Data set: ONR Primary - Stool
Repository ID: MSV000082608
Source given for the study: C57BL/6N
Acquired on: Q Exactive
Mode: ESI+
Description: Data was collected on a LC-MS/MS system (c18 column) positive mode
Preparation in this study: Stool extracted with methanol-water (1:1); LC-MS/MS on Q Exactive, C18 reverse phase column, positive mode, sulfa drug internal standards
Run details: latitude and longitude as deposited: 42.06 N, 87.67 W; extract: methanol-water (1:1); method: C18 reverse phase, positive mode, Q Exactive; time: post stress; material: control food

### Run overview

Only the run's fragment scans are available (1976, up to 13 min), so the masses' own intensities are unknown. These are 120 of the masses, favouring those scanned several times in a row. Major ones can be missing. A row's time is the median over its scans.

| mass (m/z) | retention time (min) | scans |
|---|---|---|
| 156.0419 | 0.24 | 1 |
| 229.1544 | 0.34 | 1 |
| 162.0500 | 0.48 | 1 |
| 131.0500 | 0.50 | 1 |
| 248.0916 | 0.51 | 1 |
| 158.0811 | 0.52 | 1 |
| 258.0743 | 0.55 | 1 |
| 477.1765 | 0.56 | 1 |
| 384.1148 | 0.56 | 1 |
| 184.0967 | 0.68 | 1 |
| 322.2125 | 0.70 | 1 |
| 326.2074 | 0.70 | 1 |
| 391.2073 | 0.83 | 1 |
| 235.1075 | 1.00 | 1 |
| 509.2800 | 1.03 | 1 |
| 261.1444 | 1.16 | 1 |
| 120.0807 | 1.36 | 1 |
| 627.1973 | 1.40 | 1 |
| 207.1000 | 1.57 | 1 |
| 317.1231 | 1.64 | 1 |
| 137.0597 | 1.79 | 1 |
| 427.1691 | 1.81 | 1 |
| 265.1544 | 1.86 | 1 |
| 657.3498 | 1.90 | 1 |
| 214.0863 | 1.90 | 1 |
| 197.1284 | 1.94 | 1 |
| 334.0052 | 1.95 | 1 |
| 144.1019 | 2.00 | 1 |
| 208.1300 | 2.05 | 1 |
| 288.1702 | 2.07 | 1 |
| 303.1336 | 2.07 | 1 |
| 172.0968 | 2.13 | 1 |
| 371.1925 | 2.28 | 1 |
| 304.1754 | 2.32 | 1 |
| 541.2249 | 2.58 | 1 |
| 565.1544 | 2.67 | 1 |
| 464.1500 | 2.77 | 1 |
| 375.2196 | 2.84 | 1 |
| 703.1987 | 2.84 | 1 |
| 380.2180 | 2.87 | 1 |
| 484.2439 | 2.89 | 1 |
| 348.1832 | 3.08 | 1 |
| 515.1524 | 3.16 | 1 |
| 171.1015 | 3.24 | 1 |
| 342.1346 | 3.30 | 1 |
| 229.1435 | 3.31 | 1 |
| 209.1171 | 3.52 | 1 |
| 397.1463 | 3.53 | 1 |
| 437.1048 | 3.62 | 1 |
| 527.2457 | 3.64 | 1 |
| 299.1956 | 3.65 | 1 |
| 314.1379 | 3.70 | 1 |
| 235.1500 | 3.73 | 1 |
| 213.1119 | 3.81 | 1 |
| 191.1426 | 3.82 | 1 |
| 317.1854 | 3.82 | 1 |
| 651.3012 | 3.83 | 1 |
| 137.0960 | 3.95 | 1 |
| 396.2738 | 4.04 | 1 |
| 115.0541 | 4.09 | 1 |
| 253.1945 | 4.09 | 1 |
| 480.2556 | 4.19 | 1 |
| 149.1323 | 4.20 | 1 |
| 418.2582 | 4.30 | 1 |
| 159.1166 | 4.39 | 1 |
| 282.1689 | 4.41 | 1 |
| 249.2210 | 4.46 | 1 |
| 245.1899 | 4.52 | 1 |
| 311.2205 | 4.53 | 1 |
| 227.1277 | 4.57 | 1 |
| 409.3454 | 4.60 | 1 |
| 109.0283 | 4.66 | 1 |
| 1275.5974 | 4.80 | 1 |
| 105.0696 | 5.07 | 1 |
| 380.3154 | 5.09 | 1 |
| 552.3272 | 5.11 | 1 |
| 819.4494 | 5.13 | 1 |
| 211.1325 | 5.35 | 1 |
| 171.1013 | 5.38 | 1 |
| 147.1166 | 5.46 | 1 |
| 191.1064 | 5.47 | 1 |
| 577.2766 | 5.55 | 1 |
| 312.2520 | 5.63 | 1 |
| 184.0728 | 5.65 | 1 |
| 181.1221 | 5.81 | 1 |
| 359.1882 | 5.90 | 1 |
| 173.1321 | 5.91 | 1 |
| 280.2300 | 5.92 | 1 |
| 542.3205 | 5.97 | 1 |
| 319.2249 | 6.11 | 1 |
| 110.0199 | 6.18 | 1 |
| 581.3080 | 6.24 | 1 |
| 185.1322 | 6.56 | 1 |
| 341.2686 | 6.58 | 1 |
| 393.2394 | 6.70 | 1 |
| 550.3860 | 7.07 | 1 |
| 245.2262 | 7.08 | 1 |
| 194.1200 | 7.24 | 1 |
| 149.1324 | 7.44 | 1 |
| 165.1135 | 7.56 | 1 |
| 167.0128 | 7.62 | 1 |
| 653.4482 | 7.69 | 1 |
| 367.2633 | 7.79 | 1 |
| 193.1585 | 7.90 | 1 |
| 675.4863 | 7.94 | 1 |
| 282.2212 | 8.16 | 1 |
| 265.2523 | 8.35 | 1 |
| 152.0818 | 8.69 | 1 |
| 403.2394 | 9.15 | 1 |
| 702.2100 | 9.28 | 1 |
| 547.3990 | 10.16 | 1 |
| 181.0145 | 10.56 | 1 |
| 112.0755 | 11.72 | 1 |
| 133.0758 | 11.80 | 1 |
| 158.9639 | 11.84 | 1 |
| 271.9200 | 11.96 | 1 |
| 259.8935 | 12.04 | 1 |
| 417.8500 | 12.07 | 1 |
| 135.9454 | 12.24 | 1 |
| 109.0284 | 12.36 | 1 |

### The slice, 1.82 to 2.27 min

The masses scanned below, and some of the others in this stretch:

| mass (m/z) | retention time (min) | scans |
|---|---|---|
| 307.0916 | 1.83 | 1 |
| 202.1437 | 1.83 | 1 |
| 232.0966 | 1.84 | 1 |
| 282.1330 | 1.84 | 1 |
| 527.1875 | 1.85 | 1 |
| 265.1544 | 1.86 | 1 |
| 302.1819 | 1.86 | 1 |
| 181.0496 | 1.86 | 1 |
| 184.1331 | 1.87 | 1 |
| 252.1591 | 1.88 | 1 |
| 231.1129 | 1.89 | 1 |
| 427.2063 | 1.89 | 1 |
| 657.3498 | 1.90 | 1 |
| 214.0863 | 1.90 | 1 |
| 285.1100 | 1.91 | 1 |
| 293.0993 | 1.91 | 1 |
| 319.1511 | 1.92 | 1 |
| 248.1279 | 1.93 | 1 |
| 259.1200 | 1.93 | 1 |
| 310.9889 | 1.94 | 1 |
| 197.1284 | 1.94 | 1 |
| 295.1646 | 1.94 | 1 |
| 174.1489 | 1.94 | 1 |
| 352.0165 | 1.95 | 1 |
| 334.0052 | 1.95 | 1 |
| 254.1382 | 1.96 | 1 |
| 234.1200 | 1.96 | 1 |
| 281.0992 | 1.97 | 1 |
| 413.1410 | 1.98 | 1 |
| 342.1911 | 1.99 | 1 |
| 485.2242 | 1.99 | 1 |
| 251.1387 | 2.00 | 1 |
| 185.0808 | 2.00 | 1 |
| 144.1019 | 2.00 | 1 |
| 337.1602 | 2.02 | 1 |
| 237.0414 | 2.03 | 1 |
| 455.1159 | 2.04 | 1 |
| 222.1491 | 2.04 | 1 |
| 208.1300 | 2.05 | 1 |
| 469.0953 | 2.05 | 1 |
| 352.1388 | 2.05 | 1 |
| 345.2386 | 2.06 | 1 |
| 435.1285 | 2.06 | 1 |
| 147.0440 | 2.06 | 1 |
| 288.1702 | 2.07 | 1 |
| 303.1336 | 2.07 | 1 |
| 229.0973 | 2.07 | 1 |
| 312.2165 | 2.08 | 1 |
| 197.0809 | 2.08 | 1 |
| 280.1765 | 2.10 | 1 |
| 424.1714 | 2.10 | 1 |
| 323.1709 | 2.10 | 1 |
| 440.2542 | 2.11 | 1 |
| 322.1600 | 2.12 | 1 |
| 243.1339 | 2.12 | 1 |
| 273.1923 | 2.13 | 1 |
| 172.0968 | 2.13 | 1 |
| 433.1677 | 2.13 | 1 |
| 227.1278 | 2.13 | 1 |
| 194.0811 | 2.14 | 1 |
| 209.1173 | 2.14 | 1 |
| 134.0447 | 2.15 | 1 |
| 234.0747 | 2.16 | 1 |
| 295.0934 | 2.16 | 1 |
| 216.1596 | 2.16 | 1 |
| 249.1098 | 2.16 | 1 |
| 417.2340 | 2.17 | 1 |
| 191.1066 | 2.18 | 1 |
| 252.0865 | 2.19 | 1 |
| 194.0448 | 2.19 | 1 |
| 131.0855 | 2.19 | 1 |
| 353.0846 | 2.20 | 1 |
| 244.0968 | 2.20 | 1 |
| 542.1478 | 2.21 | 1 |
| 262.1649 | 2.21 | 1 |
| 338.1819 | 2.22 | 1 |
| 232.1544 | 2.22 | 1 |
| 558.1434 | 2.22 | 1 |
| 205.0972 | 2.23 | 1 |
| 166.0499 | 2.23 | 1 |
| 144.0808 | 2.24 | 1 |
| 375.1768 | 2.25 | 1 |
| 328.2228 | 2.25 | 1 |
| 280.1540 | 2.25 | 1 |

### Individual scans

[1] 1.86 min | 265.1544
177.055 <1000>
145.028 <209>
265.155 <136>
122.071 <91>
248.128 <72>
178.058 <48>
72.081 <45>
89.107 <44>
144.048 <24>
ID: [M+H]+ of Feruloylputrescine (C14H20N2O3); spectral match. COc1cc(C=CC(=O)NCCCCN)ccc1O.
Peak formulas, by exact mass: 72.081 C4H10N+ loss of C10H11NO3 | 89.107 C4H13N2+ loss of C10H8O3 | 145.028 C9H5O2+ | 177.055 C10H9O3+ feruloyl acylium | 248.128 C14H18NO3+ loss of NH3 | 265.155 C14H21N2O3+ precursor

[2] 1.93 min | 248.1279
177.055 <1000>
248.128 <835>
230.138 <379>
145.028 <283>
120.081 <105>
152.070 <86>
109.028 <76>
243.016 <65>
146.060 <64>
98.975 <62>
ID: Elutes with scan 1, and together they fit one molecule, C14H20N2O3, as [M+H]+ there and [M+H-NH3]+ here. So this ion is probably C14H18NO3+.
Peak formulas, by exact mass: 109.028 C6H5O2+ loss of C8H13NO | 120.081 C8H10N+ loss of C6H8O3 | 145.028 C9H5O2+ loss of C5H13NO | 146.060 C9H8NO+ loss of C5H10O2 | 152.070 C8H10NO2+ loss of C6H8O | 177.055 C10H9O3+ loss of C4H9N | 248.128 C14H18NO3+ precursor
Ranked candidates for C14H17NO3 [M+H]+: COc1cc(C=CC(=O)N2CCCC2)ccc1O, p=0.45 | other, p=0.55

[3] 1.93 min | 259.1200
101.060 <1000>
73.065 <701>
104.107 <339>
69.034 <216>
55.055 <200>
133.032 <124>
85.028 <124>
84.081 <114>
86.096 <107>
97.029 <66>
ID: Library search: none. Formula: undetermined. By mass alone: 104.107 C5H14NO+, 101.060 C5H9O2+, 97.029 C5H5O2+, 86.096 C5H12N+, 85.028 C4H5O2+, 84.081 C5H10N+, 73.065 C4H9O+, 69.034 C4H5O+, 55.055 C4H7+.

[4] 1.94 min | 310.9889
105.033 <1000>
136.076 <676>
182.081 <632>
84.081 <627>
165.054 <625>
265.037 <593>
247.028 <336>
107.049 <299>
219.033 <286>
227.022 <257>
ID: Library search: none. Formula: undetermined. By mass alone: 84.081 C5H10N+.

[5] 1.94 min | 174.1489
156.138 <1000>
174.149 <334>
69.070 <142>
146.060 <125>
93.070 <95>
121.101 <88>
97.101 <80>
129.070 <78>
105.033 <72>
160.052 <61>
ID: Ion formula C9H20NO2+; adduct and structure open. (p = 1.00).
Peak formulas, by exact mass: 69.070 C5H9+ loss of C4H11NO2 | 93.070 C7H9+ | 97.101 C7H13+ loss of C2H7NO2 | 121.101 C9H13+ loss of 2 H2O + NH3 | 156.138 C9H18NO+ loss of H2O | 174.149 C9H20NO2+ precursor

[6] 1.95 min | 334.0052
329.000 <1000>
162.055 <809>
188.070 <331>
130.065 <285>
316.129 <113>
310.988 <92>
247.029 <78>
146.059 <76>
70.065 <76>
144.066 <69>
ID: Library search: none. Formula: undetermined. By mass alone: 130.065 C9H8N+, 70.065 C4H8N+.

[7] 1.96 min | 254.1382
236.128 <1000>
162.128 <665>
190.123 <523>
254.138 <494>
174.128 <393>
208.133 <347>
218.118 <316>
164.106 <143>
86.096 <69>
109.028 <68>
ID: Likely formula C13H19NO4 ([M+H]+, ion C13H20NO4+). (p = 0.98).
Peak formulas, by exact mass: 86.096 C5H12N+ loss of C8H8O4 | 109.028 C6H5O2+ loss of C7H15NO2 | 162.128 C11H16N+ loss of C2H4O4 | 164.106 C10H14NO+ loss of C3H6O3 | 174.128 C12H16N+ loss of CH4O4 | 190.123 C12H16NO+ loss of CH2O2 + H2O | 208.133 C12H18NO2+ loss of CH2O2 | 218.118 C13H16NO2+ loss of 2 H2O | 236.128 C13H18NO3+ loss of H2O | 254.138 C13H20NO4+ precursor

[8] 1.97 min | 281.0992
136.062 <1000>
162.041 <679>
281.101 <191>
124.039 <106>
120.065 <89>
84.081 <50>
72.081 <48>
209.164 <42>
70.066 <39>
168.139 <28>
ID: Likely formula C10H12N6O4 ([M+H]+, ion C10H13N6O4+). (p = 0.98).
Peak formulas, by exact mass: 72.081 C4H10N+ | 84.081 C5H10N+ loss of C5H3N5O4 | 120.065 C4H10NO3+ loss of C6H3N5O | 124.039 C6H6NO2+ loss of C4H7N5O2 | 136.062 C5H6N5+ loss of C5H7NO4 | 162.041 C6H4N5O+ loss of C4H9NO3 | 281.101 C10H13N6O4+ precursor
Ranked candidates for C10H12N6O4 [M+H]+: 3-hydroxy-2-(7H-purin-6-ylcarbamoylamino)butanoic acid, CC(O)C(NC(=O)Nc1ncnc2nc[nH]c12)C(=O)O, p=0.45 | other, p=0.55

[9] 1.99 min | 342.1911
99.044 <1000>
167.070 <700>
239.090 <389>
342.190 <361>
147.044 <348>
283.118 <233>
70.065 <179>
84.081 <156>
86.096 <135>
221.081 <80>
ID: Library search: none. Candidate ion formulas, none certain: C17H28NO6+, score 0.87. If C17H28NO6+: assigned product ions: 283.118 C14H19O6+, 239.090 C12H15O5+, 167.070 C9H11O3+, 147.044 C9H7O2+, 99.044 C5H7O2+. Mass differences fit C3H9N to 283.118.

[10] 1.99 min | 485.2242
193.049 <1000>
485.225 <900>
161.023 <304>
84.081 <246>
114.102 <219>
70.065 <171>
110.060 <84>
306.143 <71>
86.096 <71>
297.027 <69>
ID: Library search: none. Candidate ion formulas, none certain: C21H33N4O9+, score 0.11. By mass alone: 114.102 C5H12N3+, 110.060 C6H8NO+, 86.096 C5H12N+, 84.081 C5H10N+, 70.065 C4H8N+.

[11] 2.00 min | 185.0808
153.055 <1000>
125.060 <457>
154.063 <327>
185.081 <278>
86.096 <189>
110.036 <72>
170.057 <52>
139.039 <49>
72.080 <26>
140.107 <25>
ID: Neutral formula C9H12O4 ([M+H]+); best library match 3,4,5-Trimethoxyphenol, SMILES c1c(O)cc(OC)c(OC)c1OC.
Peak formulas, by exact mass: 125.060 C7H9O2+ loss of C2H4O2 | 139.039 C7H7O3+ loss of C2H6O | 153.055 C8H9O3+ loss of CH4O | 154.063 C8H10O3+• | 185.081 C9H13O4+ precursor

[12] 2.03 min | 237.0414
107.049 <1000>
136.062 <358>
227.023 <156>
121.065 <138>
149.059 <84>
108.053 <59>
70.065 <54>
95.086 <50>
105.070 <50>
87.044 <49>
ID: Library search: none. Formula: undetermined. By mass alone: 121.065 C8H9O+, 107.049 C7H7O+, 95.086 C7H11+.

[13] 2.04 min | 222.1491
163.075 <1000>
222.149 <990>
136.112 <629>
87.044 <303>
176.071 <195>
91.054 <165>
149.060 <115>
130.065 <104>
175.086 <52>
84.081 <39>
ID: Ion formula C13H20NO2+; adduct and structure open. (p = 0.94).
Peak formulas, by exact mass: 87.044 C4H7O2+ loss of C9H13N | 91.054 C7H7+ loss of C6H13NO2 | 136.112 C9H14N+ loss of C4H6O2 | 149.060 C9H9O2+ loss of C4H11N | 163.075 C10H11O2+ loss of C3H9N | 222.149 C13H20NO2+ precursor

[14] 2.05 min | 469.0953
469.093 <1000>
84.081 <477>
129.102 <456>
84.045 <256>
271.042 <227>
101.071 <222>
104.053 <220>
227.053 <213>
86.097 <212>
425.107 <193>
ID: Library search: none. Formula: undetermined. Mass differences fit CO2 to 425.107. By mass alone: 129.102 C6H13N2O+, 101.071 C4H9N2O+, 86.097 C5H12N+, 84.081 C5H10N+, 84.045 C4H6NO+.

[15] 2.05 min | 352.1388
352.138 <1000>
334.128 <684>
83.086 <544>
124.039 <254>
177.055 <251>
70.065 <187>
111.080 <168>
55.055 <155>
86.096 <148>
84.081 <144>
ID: Best ion formula, uncertain: C17H22NO7+. (p = 0.79).
Peak formulas, by exact mass: 55.055 C4H7+ | 70.065 C4H8N+ | 83.086 C6H11+ | 84.081 C5H10N+ | 86.096 C5H12N+ | 111.080 C7H11O+ | 124.039 C6H6NO2+ | 177.055 C10H9O3+ loss of C7H13NO4 | 334.128 C17H20NO6+ loss of H2O | 352.138 C17H22NO7+ precursor

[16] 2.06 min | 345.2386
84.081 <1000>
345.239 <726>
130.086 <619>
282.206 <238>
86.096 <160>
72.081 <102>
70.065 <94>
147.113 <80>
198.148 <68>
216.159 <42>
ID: Likely formula C17H32N2O5 ([M+H]+, ion C17H33N2O5+). (p = 0.81).
Peak formulas, by exact mass: 70.065 C4H8N+ | 72.081 C4H10N+ | 84.081 C5H10N+ | 86.096 C5H12N+ | 130.086 C6H12NO2+ | 147.113 C6H15N2O2+ loss of C11H18O3 | 198.148 C11H20NO2+ loss of C6H13NO3 | 216.159 C11H22NO3+ loss of C6H11NO2 | 282.206 C16H28NO3+ loss of CH5NO2 | 345.239 C17H33N2O5+ precursor
Ranked candidates for C17H32N2O5 [M+H]+: NCCCCC(NC(=O)CCCCCCCCCC(=O)O)C(=O)O (in silico), p=0.15 | other, p=0.85

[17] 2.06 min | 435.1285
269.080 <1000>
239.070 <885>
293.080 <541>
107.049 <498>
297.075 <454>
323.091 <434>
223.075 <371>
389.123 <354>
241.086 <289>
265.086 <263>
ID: Ion formula C21H23O10+; adduct and structure open. (p = 0.99).
Peak formulas, by exact mass: 107.049 C7H7O+ | 223.075 C15H11O2+ | 239.070 C15H11O3+ loss of C6H12O7 | 241.086 C15H13O3+ loss of C6H10O7 | 265.086 C17H13O3+ loss of C4H10O7 | 269.080 C16H13O4+ loss of C5H10O6 | 293.080 C18H13O4+ | 297.075 C17H13O5+ loss of C4H10O5 | 323.091 C19H15O5+ | 389.123 C20H21O8+ loss of CH2O2

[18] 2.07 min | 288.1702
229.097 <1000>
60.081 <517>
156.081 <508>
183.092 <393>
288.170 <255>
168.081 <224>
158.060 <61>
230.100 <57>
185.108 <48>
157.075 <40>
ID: Best ion formula, uncertain: C16H22N3O2+. (p = 0.59).
Peak formulas, by exact mass: 60.081 C3H10N+ | 156.081 C11H10N+ loss of C5H12N2O2 | 158.060 C10H8NO+ loss of C6H14N2O | 168.081 C12H10N+ loss of C4H12N2O2 | 183.092 C12H11N2+ loss of C4H11NO2 | 185.108 C12H13N2+ loss of C4H9NO2 | 229.097 C13H13N2O2+ loss of C3H9N | 288.170 C16H22N3O2+ precursor
Ranked candidates for C16H22N3O2 [M]+: C[N+](C)(C)CC1NC(C(=O)O)Cc2c1[nH]c1ccccc21 (in silico), p=0.20 | other, p=0.80

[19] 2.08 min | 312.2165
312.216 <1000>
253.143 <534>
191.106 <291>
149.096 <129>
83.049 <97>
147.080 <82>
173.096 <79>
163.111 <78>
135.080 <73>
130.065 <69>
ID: Likely formula C17H30NO4 ([M]+, ion C17H30NO4+). (p = 0.96).
Peak formulas, by exact mass: 83.049 C5H7O+ | 130.065 C9H8N+ | 135.080 C9H11O+ loss of C8H19NO3 | 147.080 C10H11O+ | 149.096 C10H13O+ loss of C7H17NO3 | 163.111 C11H15O+ loss of C6H15NO3 | 253.143 C14H21O4+ loss of C3H9N | 312.216 C17H30NO4+ precursor
Ranked candidates for C17H30NO4 [M]+: C[N+](C)(C)CCOC(=O)CC1CCC(=O)C1CC=CCCO (in silico), p=0.11 | other, p=0.89

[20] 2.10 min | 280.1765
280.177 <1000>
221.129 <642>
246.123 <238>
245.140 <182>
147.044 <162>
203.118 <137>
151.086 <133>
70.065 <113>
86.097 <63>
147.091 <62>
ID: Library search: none. Candidate ion formulas, none certain: C13H22N5O2+, score 0.87. If right, neutral C13H21N5O2, [M+H]+. If C13H22N5O2+: assigned product ions: 245.140 C13H17N4O+, 221.129 C12H17N2O2+, 203.118 C12H15N2O+, 151.086 C8H11N2O+, 147.091 C9H11N2+, 147.044 C9H7O2+, 86.097 C5H12N+, 70.065 C4H8N+. Mass differences fit H2O + NH3 to 245.140.

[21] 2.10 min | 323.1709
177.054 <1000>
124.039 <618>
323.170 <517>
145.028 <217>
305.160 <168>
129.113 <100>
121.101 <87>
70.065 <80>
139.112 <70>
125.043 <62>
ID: Likely formula C15H22N4O4 ([M+H]+, ion C15H23N4O4+). (p = 0.97).
Peak formulas, by exact mass: 70.065 C4H8N+ | 121.101 C9H13+ | 124.039 C6H6NO2+ loss of C9H17N3O2 | 129.113 C5H13N4+ loss of C10H10O4 | 139.112 C9H15O+ loss of C6H8N4O3 | 145.028 C9H5O2+ loss of C6H18N4O2 | 177.054 C10H9O3+ loss of C5H14N4O | 305.160 C15H21N4O3+ loss of H2O | 323.170 C15H23N4O4+ precursor
Ranked candidates for C15H22N4O4 [M+H]+: COc1cc(C=CC(=O)NCCC(O)CNC(=N)N)ccc1O (in silico), p=0.14 | other, p=0.86

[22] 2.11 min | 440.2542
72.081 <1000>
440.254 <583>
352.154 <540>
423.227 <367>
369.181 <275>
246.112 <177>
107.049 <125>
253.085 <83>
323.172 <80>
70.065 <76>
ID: Level 4: C25H34N3O4+.
Peak formulas, by exact mass: 70.065 C4H8N+ | 72.081 C4H10N+ | 107.049 C7H7O+ | 246.112 C14H16NO3+ loss of C11H18N2O | 253.085 C16H13O3+ loss of C9H21N3O | 352.154 C21H22NO4+ loss of C4H12N2 | 369.181 C21H25N2O4+ loss of C4H9N | 423.227 C25H31N2O4+ loss of NH3 | 440.254 C25H34N3O4+ precursor

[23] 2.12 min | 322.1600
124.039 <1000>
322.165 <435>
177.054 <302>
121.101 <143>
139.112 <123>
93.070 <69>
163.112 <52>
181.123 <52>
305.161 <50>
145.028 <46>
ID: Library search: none. Formula: undetermined. By mass alone: 163.112 C11H15O+, 139.112 C9H15O+, 124.039 C6H6NO2+, 121.101 C9H13+, 93.070 C7H9+.

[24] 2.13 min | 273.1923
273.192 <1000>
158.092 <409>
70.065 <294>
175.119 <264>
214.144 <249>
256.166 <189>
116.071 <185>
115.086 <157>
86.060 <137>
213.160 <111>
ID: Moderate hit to Arg-C6:0, CCCCCC(=O)NC(CCCN=C(N)N)C(=O)O; C12H24N4O3 as [M+H]+. The formula is firmer than the structure.
Peak formulas, by exact mass: 70.065 C4H8N+ | 86.060 C4H8NO+ loss of C8H17N3O2 | 115.086 C5H11N2O+ loss of C7H14N2O2 | 116.071 C5H10NO2+ loss of C7H15N3O | 158.092 C6H12N3O2+ loss of C6H13NO | 175.119 C6H15N4O2+ loss of C6H10O | 213.160 C11H21N2O2+ loss of CH4N2O | 214.144 C11H20NO3+ loss of CH5N3 | 256.166 C12H22N3O3+ loss of NH3 | 273.192 C12H25N4O3+ precursor

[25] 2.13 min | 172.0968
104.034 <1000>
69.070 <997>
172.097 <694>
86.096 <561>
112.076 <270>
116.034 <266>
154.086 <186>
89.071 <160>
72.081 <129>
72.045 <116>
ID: Ion formula C8H14NO3+; adduct and structure open. (p = 0.99).
Peak formulas, by exact mass: 69.070 C5H9+ loss of C3H5NO3 | 72.045 C3H6NO+ loss of C5H8O2 | 72.081 C4H10N+ loss of C4H4O3 | 86.096 C5H12N+ loss of C3H2O3 | 104.034 C3H6NO3+ loss of C5H8 | 112.076 C6H10NO+ loss of C2H4O2 | 116.034 C4H6NO3+ loss of C4H8 | 154.086 C8H12NO2+ loss of H2O | 172.097 C8H14NO3+ precursor

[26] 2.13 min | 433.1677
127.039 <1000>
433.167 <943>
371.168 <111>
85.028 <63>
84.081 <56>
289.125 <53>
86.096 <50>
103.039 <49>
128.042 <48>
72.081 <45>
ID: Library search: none. Formula: undetermined. By mass alone: 127.039 C6H7O3+, 86.096 C5H12N+, 85.028 C4H5O2+, 84.081 C5H10N+.

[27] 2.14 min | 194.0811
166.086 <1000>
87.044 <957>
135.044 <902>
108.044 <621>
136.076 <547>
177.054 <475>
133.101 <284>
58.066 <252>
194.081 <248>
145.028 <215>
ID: Ion formula C10H12NO3+; adduct and structure open. (p = 0.99).
Peak formulas, by exact mass: 58.066 C3H8N+ loss of C7H4O3 | 87.044 C4H7O2+ loss of C6H5NO | 108.044 C6H6NO+ loss of C4H6O2 | 135.044 C8H7O2+ loss of C2H5NO | 136.076 C8H10NO+ loss of C2H2O2 | 145.028 C9H5O2+ | 166.086 C9H12NO2+ loss of CO | 177.054 C10H9O3+ loss of NH3 | 194.081 C10H12NO3+ precursor
Ranked candidates: 4-[2-formyl-5-(hydroxymethyl)pyrrol-1-yl]butanoic acid, O=Cc1ccc(CO)n1CCCC(=O)O as [M+H-H2O]+, p=0.49 | CCC1C(=O)OCc2ccc(C=O)n21 as [M+H]+, p=0.09 | other, p=0.42

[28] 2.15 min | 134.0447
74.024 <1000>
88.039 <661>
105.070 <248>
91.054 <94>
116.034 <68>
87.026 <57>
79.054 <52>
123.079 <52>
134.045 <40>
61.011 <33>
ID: [M+H]+ of C4H7NO4, probably Aspartic acid, NC(CC(=O)O)C(=O)O. (p = 0.80).
Peak formulas, by exact mass: 74.024 C2H4NO2+ loss of C2H4O2 | 88.039 C3H6NO2+ loss of CH2O2 | 116.034 C4H6NO3+ loss of H2O | 134.045 C4H8NO4+ precursor
Ranked candidates for C4H7NO4 [M+H]+: Aspartic acid, NC(CC(=O)O)C(=O)O, p=0.80 | 2-acetyloxy-2-aminoacetic acid, CC(=O)OC(N)C(=O)O, p=0.03 | other, p=0.17

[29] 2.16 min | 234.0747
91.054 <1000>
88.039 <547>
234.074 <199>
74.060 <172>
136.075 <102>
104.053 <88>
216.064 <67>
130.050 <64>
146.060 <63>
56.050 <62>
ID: Formula only (level 4): ion C12H12NO4+; adduct uncertain.
Peak formulas, by exact mass: 56.050 C3H6N+ loss of C9H6O4 | 88.039 C3H6NO2+ loss of C9H6O2 | 91.054 C7H7+ loss of C5H5NO4 | 130.050 C5H8NO3+ loss of C7H4O | 136.075 C8H10NO+ loss of C4H2O3 | 146.060 C9H8NO+ loss of C3H4O3 | 216.064 C12H10NO3+ loss of H2O | 234.074 C12H12NO4+ precursor

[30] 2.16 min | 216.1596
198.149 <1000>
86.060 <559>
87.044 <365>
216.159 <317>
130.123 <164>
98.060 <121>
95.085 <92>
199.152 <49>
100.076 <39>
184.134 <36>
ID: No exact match. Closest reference: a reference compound, CCCCCC(O)C=CCNCCCC(=O)O ([M+H]+ 244.1907), shifted by -28.0313 (-C2H4). Ion C11H22NO3+, neutral C11H21NO3. The link is tentative.
Peak formulas, by exact mass: 86.060 C4H8NO+ loss of C7H14O2 | 87.044 C4H7O2+ loss of C7H15NO | 95.085 C7H11+ loss of C4H11NO3 | 98.060 C5H8NO+ loss of C6H14O2 | 198.149 C11H20NO2+ loss of H2O | 216.159 C11H22NO3+ precursor

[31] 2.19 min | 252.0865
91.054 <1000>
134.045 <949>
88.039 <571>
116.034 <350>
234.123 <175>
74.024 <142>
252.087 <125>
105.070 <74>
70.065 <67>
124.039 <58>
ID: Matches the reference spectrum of Phenylacetylaspartic acid. Formula C12H13NO5, ion [M+H]+, structure O=C(O)CC(NC(=O)Cc1ccccc1)C(=O)O.
Peak formulas, by exact mass: 74.024 C2H4NO2+ loss of C10H10O3 | 88.039 C3H6NO2+ loss of C9H8O3 | 91.054 C7H7+ benzyl/tropylium | 116.034 C4H6NO3+ loss of C8H8O2 | 134.045 C4H8NO4+ loss of C8H6O | 252.087 C12H14NO5+ precursor

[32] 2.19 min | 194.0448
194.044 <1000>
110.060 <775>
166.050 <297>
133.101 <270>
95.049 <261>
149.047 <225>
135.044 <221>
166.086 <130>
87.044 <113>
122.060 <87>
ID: Tentatively DIMBOA, COc1ccc2c(c1)OC(O)C(=O)N2O (C9H9NO5, [M+H-H2O]+). (p = 0.59).
Peak formulas, by exact mass: 95.049 C6H7O+ loss of C3HNO3 | 110.060 C6H8NO+ loss of C3O3 | 122.060 C7H8NO+ loss of C2O3 | 135.044 C8H7O2+ loss of CHNO2 | 149.047 C8H7NO2+• | 166.050 C8H8NO3+ loss of CO | 194.044 C9H8NO4+ precursor
Ranked candidates for C9H9NO5 [M+H-H2O]+: DIMBOA, COc1ccc2c(c1)OC(O)C(=O)N2O, p=0.59 | other, p=0.41

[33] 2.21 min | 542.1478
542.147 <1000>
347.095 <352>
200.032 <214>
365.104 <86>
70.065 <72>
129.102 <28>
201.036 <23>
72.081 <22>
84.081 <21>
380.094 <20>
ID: Likely formula C21H29NO14 ([M+Na]+, ion C21H29NNaO14+). (p = 0.93).
Peak formulas, by exact mass: 70.065 C4H8N+ | 72.081 C4H10N+ | 84.081 C5H10N+ | 200.032 C9H7NNaO3+ | 347.095 C12H20NaO10+ loss of C9H9NO4 | 365.104 C12H22NaO11+ loss of C9H7NO3 | 380.094 C15H19NNaO9+ loss of C6H10O5 | 542.147 C21H29NNaO14+ precursor
Ranked candidates for C21H29NO14 [M+Na]+: COc1ccc2c(c1)OC(OC1OC(COC3OC(CO)C(O)C(O)C3O)C(O)C(O)C1O)C(=O)N2 (in silico), p=0.15 | O=C1C(COC2OC(COC3OC(CO)C(O)C(O)C3O)C(O)C(O)C2O)Oc2ccccc2N1O (in silico), p=0.03 | other, p=0.82

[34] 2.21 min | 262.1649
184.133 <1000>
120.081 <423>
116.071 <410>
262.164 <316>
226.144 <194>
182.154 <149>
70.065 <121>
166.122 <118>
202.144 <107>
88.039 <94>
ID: Likely formula C12H23NO5 ([M+H]+, ion C12H24NO5+). (p = 1.00).
Peak formulas, by exact mass: 70.065 C4H8N+ loss of C8H16O5 | 88.039 C3H6NO2+ loss of C9H18O3 | 116.071 C5H10NO2+ loss of C7H14O3 | 120.081 C8H10N+ | 166.122 C10H16NO+ | 182.154 C11H20NO+ loss of CH4O4 | 184.133 C10H18NO2+ loss of C2H6O3 | 202.144 C10H20NO3+ loss of C2H4O2 | 226.144 C12H20NO3+ loss of 2 H2O | 262.164 C12H24NO5+ precursor

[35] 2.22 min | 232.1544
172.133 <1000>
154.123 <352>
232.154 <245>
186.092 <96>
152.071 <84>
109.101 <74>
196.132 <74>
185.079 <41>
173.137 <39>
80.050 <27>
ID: Ion formula C11H22NO4+; adduct and structure open. (p = 1.00).
Peak formulas, by exact mass: 109.101 C8H13+ loss of C3H9NO4 | 152.071 C8H10NO2+ | 154.123 C9H16NO+ loss of C2H6O3 | 172.133 C9H18NO2+ loss of C2H4O2 | 196.132 C11H18NO2+ loss of 2 H2O | 232.154 C11H22NO4+ precursor

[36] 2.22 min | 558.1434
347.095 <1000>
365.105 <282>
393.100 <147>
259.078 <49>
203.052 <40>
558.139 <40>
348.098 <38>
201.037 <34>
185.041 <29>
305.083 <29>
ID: Likely formula C21H29NO15 ([M+Na]+, ion C21H29NNaO15+). (p = 0.97).
Peak formulas, by exact mass: 259.078 C9H16NaO7+ | 347.095 C12H20NaO10+ | 365.105 C12H22NaO11+ loss of C9H7NO4 | 393.100 C13H22NaO12+ loss of C8H7NO3 | 558.139 C21H29NNaO15+ precursor
Ranked candidates for C21H29NO15 [M+Na]+: COc1ccc2c(c1)OC(OC1OC(COC3OC(CO)C(O)C(O)C3O)C(O)C(O)C1O)C(=O)N2O (in silico), p=0.07 | COc1ccc2c(c1)OC(OC1OC(CO)C(OC3OC(CO)C(O)C(O)C3O)C(O)C1O)C(=O)N2O (in silico), p=0.05 | other, p=0.88

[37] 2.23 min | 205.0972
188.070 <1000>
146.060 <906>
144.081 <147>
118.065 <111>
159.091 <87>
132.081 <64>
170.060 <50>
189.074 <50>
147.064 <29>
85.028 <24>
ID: Level 2: Tryptophan | C11H12N2O2 | [M+H]+ | NC(Cc1c[nH]c2ccccc12)C(=O)O Alternative with the same formula: O=C(O)CNCc1c[nH]c2ccccc12.
Peak formulas, by exact mass: 118.065 C8H8N+ loss of C3H5NO2 | 132.081 C9H10N+ loss of C2H3NO2 | 144.081 C10H10N+ loss of CH3NO2 | 146.060 C9H8NO+ loss of C2H5NO | 159.091 C10H11N2+ loss of CH2O2 | 170.060 C11H8NO+ loss of H2O + NH3 | 188.070 C11H10NO2+ loss of NH3

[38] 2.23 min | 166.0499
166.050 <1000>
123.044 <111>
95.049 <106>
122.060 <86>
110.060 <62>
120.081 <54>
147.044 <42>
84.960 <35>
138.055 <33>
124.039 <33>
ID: Ion formula C8H8NO3+; adduct and structure open. Possibly formed in the source. (p = 1.00).
Peak formulas, by exact mass: 95.049 C6H7O+ loss of C2HNO2 | 110.060 C6H8NO+ loss of C2O2 | 122.060 C7H8NO+ loss of CO2 | 123.044 C7H7O2+ loss of HNCO | 124.039 C6H6NO2+ loss of C2H2O | 138.055 C7H8NO2+ loss of CO | 166.050 C8H8NO3+ precursor

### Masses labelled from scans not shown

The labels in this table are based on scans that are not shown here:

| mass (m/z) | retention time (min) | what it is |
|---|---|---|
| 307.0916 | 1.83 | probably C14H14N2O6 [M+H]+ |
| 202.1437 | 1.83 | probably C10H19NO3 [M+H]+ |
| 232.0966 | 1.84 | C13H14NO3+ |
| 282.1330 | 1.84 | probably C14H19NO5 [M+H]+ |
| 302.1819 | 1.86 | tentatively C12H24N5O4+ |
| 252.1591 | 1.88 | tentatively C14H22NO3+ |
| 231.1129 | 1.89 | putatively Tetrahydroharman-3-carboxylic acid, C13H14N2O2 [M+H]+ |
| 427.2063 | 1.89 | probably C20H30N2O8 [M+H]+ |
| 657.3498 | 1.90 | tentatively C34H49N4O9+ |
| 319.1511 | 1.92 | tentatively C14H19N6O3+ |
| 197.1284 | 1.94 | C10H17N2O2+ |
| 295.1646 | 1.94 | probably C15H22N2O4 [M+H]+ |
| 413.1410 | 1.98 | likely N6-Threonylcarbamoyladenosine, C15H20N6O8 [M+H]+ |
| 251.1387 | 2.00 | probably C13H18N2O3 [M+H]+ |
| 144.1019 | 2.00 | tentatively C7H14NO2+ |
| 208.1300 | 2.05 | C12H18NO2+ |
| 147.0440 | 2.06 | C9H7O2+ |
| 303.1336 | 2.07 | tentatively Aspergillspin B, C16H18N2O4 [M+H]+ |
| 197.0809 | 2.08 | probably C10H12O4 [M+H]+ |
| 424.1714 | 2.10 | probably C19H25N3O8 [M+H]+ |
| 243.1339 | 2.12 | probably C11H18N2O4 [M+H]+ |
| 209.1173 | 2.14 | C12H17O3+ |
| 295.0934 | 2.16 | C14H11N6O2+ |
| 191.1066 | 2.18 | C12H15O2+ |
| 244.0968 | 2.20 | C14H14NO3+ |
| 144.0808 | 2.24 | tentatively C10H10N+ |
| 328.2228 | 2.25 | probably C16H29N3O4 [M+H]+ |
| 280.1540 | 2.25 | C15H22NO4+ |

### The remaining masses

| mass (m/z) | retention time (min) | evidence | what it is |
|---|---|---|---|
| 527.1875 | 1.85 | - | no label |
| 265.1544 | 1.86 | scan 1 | putatively Feruloylputrescine, C14H20N2O3 [M+H]+ |
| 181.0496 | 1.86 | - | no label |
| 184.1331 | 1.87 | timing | probably [M+H-H2O]+ of the molecule that gives 202.1437 (C10H19NO3) |
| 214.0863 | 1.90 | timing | probably [M+H-NH3]+ of the molecule that gives 231.1129 (putatively Tetrahydroharman-3-carboxylic acid) |
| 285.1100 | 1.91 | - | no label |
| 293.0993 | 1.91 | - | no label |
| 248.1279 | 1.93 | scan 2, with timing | probably [M+H-NH3]+ of the molecule that gives 265.1544 (putatively Feruloylputrescine) |
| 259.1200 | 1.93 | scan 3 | no label |
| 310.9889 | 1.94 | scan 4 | no label |
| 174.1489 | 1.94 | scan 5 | C9H20NO2+ |
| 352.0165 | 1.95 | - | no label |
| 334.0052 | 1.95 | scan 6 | no label |
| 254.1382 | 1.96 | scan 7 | probably C13H19NO4 [M+H]+ |
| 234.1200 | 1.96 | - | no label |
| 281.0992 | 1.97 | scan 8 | probably C10H12N6O4 [M+H]+ |
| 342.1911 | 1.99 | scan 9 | no label |
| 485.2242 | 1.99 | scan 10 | no label |
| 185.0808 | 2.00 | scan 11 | putatively 3,4,5-Trimethoxyphenol, C9H12O4 [M+H]+ |
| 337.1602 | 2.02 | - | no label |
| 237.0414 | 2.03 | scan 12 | no label |
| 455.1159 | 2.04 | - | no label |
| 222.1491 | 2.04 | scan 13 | C13H20NO2+ |
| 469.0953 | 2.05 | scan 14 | no label |
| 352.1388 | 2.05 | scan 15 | tentatively C17H22NO7+ |
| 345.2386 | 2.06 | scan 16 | probably C17H32N2O5 [M+H]+ |
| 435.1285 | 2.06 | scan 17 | C21H23O10+ |
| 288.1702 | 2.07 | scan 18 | tentatively C16H22N3O2+ |
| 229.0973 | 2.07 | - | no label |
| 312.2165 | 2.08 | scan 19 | probably C17H30NO4 [M]+ |
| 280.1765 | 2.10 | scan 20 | no label |
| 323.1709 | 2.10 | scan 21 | probably C15H22N4O4 [M+H]+ |
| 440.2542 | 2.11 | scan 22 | C25H34N3O4+ |
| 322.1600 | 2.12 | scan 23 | no label |
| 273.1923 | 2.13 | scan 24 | tentatively Arg-C6:0 or an isomer, C12H24N4O3 [M+H]+ |
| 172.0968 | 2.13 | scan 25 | C8H14NO3+ |
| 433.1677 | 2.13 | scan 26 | no label |
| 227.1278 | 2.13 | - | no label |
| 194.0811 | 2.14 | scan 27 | C10H12NO3+ |
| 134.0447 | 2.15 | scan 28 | likely Aspartic acid, C4H7NO4 [M+H]+ |
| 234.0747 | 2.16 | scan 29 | C12H12NO4+ |
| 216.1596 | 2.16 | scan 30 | probably C11H21NO3 [M+H]+ |
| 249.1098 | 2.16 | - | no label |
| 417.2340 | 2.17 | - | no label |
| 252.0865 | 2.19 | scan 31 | putatively Phenylacetylaspartic acid, C12H13NO5 [M+H]+ |
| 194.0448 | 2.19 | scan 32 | tentatively DIMBOA, C9H9NO5 [M+H-H2O]+ |
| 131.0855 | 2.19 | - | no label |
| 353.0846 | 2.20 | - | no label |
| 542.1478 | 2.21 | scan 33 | probably C21H29NO14 [M+Na]+ |
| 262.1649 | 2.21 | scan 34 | probably C12H23NO5 [M+H]+ |
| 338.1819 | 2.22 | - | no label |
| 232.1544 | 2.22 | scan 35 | C11H22NO4+ |
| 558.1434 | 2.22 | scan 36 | probably C21H29NO15 [M+Na]+ |
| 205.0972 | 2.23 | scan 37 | putatively Tryptophan or an isomer, C11H12N2O2 [M+H]+ |
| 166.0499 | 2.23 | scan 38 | C8H8NO3+ |
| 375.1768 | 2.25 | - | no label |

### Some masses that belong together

- At 1.83 min, 2 masses probably come from one molecule, C10H19NO3: 202.1437 [M+H]+ and 184.1331 [M+H-H2O]+.
- At 1.86 min, 2 masses probably come from one molecule, putatively Feruloylputrescine (C14H20N2O3): 265.1544 [M+H]+ and 248.1279 [M+H-NH3]+.
- At 1.89 min, 2 masses probably come from one molecule, putatively Tetrahydroharman-3-carboxylic acid (C13H14N2O2): 231.1129 [M+H]+ and 214.0863 [M+H-NH3]+.